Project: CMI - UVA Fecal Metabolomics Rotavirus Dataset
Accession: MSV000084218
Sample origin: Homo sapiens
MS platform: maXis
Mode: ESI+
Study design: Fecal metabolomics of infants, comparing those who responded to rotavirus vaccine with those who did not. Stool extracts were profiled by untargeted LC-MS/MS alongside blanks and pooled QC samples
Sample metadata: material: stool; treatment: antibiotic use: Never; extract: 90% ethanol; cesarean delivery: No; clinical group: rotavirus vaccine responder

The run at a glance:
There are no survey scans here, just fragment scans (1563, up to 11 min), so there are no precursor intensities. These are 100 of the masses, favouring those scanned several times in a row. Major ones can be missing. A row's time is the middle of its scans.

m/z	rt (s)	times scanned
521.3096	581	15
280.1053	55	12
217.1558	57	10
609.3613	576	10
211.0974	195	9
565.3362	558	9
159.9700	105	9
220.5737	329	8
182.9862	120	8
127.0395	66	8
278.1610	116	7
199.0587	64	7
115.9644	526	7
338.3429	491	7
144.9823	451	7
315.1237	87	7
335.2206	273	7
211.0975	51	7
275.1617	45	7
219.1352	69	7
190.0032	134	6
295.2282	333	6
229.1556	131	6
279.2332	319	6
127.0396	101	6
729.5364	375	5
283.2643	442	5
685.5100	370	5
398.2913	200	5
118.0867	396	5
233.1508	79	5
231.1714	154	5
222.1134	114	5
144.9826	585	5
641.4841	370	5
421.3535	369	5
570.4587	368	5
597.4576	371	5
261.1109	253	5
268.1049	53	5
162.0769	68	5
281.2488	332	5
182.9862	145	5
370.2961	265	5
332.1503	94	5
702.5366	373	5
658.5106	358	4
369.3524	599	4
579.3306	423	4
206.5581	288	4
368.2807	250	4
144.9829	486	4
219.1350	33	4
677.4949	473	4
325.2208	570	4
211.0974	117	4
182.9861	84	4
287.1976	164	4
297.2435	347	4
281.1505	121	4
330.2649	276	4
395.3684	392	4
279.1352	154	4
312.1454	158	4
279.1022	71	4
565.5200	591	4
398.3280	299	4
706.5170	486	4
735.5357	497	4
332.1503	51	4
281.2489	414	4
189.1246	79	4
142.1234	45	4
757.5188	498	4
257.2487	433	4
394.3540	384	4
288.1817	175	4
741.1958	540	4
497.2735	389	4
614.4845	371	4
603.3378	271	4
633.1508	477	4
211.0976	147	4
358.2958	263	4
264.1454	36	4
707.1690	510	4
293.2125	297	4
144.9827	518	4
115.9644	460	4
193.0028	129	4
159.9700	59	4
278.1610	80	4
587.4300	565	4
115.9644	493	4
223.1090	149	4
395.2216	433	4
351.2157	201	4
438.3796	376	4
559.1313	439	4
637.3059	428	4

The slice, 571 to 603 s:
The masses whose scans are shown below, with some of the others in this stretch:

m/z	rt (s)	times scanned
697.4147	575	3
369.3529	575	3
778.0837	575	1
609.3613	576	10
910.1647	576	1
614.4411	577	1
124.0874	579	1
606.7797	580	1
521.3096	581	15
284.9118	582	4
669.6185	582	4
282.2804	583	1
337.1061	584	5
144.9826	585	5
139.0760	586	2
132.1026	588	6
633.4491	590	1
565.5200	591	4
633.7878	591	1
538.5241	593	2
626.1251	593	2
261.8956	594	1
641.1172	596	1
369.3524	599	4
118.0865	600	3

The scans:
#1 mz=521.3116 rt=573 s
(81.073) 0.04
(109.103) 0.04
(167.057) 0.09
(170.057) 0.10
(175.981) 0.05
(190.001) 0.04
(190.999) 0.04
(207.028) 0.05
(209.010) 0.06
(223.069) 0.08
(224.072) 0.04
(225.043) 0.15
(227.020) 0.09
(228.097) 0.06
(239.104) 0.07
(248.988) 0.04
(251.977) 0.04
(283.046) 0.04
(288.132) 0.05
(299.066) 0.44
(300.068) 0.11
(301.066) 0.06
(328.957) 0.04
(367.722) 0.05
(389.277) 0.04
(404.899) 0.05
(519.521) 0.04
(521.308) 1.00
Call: Reads as siloxane background ion. A better scan would help confirm this. Confidence 0.93.

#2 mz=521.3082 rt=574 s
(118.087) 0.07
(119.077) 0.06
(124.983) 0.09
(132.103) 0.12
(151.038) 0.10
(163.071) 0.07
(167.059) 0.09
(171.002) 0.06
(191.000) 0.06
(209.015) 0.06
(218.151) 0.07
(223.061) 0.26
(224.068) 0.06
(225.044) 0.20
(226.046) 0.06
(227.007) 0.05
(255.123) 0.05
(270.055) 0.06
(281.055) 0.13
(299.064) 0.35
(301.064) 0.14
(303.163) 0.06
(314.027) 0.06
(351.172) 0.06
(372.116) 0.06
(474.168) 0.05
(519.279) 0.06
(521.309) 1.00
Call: Reads as siloxane background ion. A better scan would help confirm this. Confidence 0.93.

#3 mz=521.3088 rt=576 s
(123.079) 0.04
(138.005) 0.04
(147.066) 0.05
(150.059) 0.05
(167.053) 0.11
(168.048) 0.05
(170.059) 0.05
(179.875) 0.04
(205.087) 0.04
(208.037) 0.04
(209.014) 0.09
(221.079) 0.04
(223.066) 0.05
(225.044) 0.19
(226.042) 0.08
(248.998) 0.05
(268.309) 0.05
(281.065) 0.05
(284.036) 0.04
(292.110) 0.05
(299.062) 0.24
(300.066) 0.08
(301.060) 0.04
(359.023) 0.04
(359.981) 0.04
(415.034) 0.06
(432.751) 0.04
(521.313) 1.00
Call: Reads as siloxane background ion. A better scan would help confirm this. Confidence 0.93.

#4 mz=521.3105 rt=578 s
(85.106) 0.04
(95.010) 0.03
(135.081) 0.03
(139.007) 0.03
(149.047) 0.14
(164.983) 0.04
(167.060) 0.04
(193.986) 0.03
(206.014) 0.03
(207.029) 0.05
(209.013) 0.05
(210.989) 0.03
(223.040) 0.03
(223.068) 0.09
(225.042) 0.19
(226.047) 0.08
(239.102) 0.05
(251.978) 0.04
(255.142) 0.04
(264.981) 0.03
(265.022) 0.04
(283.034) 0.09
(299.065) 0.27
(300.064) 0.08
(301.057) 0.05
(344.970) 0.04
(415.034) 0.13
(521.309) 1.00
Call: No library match. No formula scored well.

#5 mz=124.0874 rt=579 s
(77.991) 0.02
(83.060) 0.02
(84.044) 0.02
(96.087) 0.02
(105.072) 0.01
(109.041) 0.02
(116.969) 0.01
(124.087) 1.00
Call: Ion formula probably C6H10N3+. A better scan would help confirm this.

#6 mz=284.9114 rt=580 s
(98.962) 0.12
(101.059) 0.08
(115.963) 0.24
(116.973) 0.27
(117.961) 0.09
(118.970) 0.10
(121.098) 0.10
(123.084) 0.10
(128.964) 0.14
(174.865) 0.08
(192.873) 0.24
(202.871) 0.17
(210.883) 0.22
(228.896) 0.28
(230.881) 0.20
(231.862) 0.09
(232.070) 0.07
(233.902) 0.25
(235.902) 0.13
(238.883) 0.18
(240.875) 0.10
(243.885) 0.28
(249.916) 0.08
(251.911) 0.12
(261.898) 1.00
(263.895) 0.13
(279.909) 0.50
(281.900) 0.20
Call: Reads as inorganic or metal-containing ion. Confidence 0.80.

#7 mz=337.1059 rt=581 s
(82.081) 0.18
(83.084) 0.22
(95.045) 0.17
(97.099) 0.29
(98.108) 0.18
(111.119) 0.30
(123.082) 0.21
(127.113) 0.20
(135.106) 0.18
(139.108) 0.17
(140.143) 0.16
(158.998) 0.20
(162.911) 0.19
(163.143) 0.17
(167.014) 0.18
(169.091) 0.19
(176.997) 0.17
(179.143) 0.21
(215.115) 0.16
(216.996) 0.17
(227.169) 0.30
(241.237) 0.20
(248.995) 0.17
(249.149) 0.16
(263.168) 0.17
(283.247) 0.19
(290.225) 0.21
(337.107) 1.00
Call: Ion formula probably C18H18NaO5+. A better scan would help confirm this. Some main peaks are unassigned, so the spectrum may be mixed.

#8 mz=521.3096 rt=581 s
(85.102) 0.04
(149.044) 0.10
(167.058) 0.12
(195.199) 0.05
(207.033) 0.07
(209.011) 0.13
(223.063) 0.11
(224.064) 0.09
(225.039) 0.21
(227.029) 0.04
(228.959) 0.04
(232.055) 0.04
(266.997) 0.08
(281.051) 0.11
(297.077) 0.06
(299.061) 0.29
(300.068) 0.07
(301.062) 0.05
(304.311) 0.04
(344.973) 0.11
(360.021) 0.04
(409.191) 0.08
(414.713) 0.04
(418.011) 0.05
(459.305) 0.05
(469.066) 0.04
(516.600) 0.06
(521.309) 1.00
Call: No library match. No formula scored well. Low-mass fragments fit 85.102 C6H13+.

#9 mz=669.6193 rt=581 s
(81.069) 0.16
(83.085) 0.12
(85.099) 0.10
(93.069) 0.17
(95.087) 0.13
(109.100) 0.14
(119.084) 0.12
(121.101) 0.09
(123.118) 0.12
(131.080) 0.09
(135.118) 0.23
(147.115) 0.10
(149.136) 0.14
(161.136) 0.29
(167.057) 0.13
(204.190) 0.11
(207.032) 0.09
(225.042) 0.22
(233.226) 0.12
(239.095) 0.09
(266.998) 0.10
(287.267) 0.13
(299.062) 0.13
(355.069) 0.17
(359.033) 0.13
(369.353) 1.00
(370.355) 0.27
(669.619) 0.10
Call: Ion formula probably C45H81O3+.

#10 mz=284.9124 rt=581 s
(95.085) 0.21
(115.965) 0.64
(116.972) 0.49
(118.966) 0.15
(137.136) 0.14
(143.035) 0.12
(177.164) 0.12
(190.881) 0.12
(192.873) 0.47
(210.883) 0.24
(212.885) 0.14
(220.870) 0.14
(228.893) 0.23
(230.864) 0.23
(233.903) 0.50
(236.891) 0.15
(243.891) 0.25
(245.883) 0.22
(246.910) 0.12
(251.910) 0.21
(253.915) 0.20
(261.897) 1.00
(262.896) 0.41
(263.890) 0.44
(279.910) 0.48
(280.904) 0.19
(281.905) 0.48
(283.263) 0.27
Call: Reads as inorganic or metal-containing ion. Confidence 0.65.

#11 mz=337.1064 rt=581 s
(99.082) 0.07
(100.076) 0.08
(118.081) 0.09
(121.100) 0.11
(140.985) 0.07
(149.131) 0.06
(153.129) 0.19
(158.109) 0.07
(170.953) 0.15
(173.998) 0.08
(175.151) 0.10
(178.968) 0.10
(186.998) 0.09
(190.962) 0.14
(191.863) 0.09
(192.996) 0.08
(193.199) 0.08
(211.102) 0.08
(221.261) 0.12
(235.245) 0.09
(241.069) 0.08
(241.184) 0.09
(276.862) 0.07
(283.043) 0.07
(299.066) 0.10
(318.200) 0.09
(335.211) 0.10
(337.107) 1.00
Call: Ion formula probably C18H18NaO5+. A better scan would help confirm this.

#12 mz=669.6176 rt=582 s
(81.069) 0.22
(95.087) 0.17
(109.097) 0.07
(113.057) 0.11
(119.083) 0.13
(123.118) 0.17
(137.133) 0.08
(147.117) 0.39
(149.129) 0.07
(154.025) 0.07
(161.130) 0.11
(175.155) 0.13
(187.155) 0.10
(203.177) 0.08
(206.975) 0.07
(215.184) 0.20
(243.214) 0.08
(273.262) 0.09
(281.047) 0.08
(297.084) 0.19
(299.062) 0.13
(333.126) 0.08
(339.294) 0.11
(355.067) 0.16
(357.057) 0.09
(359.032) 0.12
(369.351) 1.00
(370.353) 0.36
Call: Ion formula probably C45H81O3+. Some main peaks are unassigned, so the spectrum may be mixed.

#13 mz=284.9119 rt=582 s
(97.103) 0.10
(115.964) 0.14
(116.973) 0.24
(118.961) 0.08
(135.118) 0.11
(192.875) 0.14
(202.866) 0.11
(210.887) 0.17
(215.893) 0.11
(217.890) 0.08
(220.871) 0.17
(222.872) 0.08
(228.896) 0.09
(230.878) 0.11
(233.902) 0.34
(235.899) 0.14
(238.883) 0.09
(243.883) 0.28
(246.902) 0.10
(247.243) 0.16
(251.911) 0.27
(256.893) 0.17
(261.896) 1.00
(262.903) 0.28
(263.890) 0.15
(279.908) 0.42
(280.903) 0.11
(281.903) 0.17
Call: Reads as inorganic or metal-containing ion. Confidence 0.80.

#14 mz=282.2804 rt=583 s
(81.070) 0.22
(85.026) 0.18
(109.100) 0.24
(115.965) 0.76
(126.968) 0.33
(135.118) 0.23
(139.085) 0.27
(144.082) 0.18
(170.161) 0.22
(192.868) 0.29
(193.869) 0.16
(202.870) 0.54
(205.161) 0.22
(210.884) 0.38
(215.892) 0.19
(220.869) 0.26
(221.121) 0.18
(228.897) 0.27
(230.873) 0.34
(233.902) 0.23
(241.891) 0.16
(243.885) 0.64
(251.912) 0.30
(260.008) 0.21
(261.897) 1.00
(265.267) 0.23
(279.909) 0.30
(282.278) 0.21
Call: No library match. No formula scored well. Low-mass fragments fit 81.070 C6H9+.

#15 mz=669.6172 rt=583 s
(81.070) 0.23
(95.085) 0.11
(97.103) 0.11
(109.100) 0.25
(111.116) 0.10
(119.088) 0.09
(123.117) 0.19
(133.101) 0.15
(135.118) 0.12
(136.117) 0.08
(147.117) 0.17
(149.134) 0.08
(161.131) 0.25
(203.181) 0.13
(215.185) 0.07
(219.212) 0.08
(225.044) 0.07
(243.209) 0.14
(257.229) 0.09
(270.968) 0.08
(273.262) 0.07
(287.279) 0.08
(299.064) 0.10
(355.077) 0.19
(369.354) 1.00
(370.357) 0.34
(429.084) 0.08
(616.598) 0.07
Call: [M+H]+ of C45H80O3; a weak lead is CCCCCCC(O)CCCCCCCCCCC(=O)OC1CCC2(C)C(=CCC3C2CCC2(C)C(C(C)CCCC(C)C)CCC32)C1 or something close to it. Confidence 0.51.
Candidates for C45H80O3 [M+H]+, with the chance of each:
- CCCCCCC(O)CCCCCCCCCCC(=O)OC1CCC2(C)C(=CCC3C2CCC2(C)C(C(C)CCCC(C)C)CCC32)C1, p=7%
- CC(C)CCCC(C)C1CCC2C3CC=C4CC(OC(=O)CCCCCCCCCCCCCCCCCO)CCC4(C)C3CCC12C, p=7%
- not listed, p=86%
Peak assignments:
- m/z 369.354 C27H45+
- m/z 219.212 C16H27+
- m/z 203.181 C15H23+
- m/z 147.117 C11H15+
- m/z 135.118 C10H15+
- m/z 133.101 C10H13+
- m/z 123.117 C9H15+
- m/z 95.085 C7H11+
- m/z 81.070 C6H9+

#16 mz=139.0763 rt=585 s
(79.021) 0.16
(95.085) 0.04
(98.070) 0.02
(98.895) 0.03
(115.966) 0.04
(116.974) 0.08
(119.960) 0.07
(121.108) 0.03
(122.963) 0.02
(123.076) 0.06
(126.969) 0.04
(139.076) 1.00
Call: Ion formula probably C8H11O2+. A better scan would help confirm this.

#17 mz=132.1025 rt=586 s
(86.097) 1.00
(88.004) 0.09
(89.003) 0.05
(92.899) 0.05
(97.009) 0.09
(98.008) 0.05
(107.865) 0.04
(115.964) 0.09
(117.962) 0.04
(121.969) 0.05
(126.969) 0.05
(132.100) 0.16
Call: [M+H]+ of C6H13NO2; a weak lead is Leucine, CC(C)CC(N)C(=O)O or something close to it. A better scan would help confirm this. Confidence 0.64.
Peak assignments:
- m/z 86.097 C5H12N+ (loss of CH2O2)

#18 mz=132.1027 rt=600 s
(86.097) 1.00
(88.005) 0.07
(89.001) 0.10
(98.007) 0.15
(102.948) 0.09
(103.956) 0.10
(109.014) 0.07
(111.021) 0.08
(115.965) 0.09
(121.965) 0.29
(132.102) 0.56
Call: Likely formula C6H13NO2 ([M+H]+, ion C6H14NO2+). Confidence 0.88. Likely class: Carboxylic acids and derivatives. A better scan would help confirm this.
Peak assignments:
- m/z 132.102 precursor
- m/z 86.097 C5H12N+ (loss of CH2O2)

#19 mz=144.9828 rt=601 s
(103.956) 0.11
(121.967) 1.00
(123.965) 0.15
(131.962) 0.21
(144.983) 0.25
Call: Ion formula probably C5H2N2NaS+. The call may need more than this one scan. Some main peaks are unassigned, so the spectrum may be mixed.

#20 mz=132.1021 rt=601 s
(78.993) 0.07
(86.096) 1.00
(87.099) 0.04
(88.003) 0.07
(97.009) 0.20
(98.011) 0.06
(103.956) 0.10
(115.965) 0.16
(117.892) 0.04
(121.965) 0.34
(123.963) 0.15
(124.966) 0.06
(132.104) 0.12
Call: [M+H]+ of C6H13NO2; a weak lead is Leucine, CC(C)CC(N)C(=O)O or something close to it. Confidence 0.67. Likely class: Carboxylic acids and derivatives.
Peak assignments:
- m/z 132.104 precursor
- m/z 86.096 C5H12N+ (loss of CH2O2)

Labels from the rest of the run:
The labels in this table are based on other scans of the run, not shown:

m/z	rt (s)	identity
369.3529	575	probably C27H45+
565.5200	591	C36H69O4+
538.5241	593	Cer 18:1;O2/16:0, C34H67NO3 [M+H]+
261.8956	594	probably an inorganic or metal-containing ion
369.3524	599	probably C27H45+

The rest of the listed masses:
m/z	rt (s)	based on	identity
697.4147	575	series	likely a PEG-type polymer or detergent, one of a series 44.026 Da apart in neutral mass
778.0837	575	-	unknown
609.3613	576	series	likely a PEG-type polymer or detergent, one of a series 44.026 Da apart in neutral mass
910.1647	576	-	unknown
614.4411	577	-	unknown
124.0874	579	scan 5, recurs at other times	tentatively C6H10N3+ (perhaps background, or a peak's tail)
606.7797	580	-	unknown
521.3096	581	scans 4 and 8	unknown
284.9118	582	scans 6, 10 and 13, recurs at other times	probably an inorganic or metal-containing ion (perhaps background, or a peak's tail)
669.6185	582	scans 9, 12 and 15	tentatively CCCCCCC(O)CCCCCCCCCCC(=O)OC1CCC2(C)C(=CCC3C2CCC2(C)C(C(C)CCCC(C)C)CCC32)C1 or an isomer, C45H80O3 [M+H]+
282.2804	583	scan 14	unknown
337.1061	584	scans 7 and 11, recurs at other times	tentatively C18H18NaO5+ (the spectrum may be mixed) (perhaps background, or a peak's tail)
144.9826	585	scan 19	tentatively C5H2N2NaS+ (the spectrum may be mixed)
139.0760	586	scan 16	tentatively C8H11O2+
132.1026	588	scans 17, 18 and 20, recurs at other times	tentatively Leucine or an isomer, C6H13NO2 [M+H]+ (perhaps background, or a peak's tail)
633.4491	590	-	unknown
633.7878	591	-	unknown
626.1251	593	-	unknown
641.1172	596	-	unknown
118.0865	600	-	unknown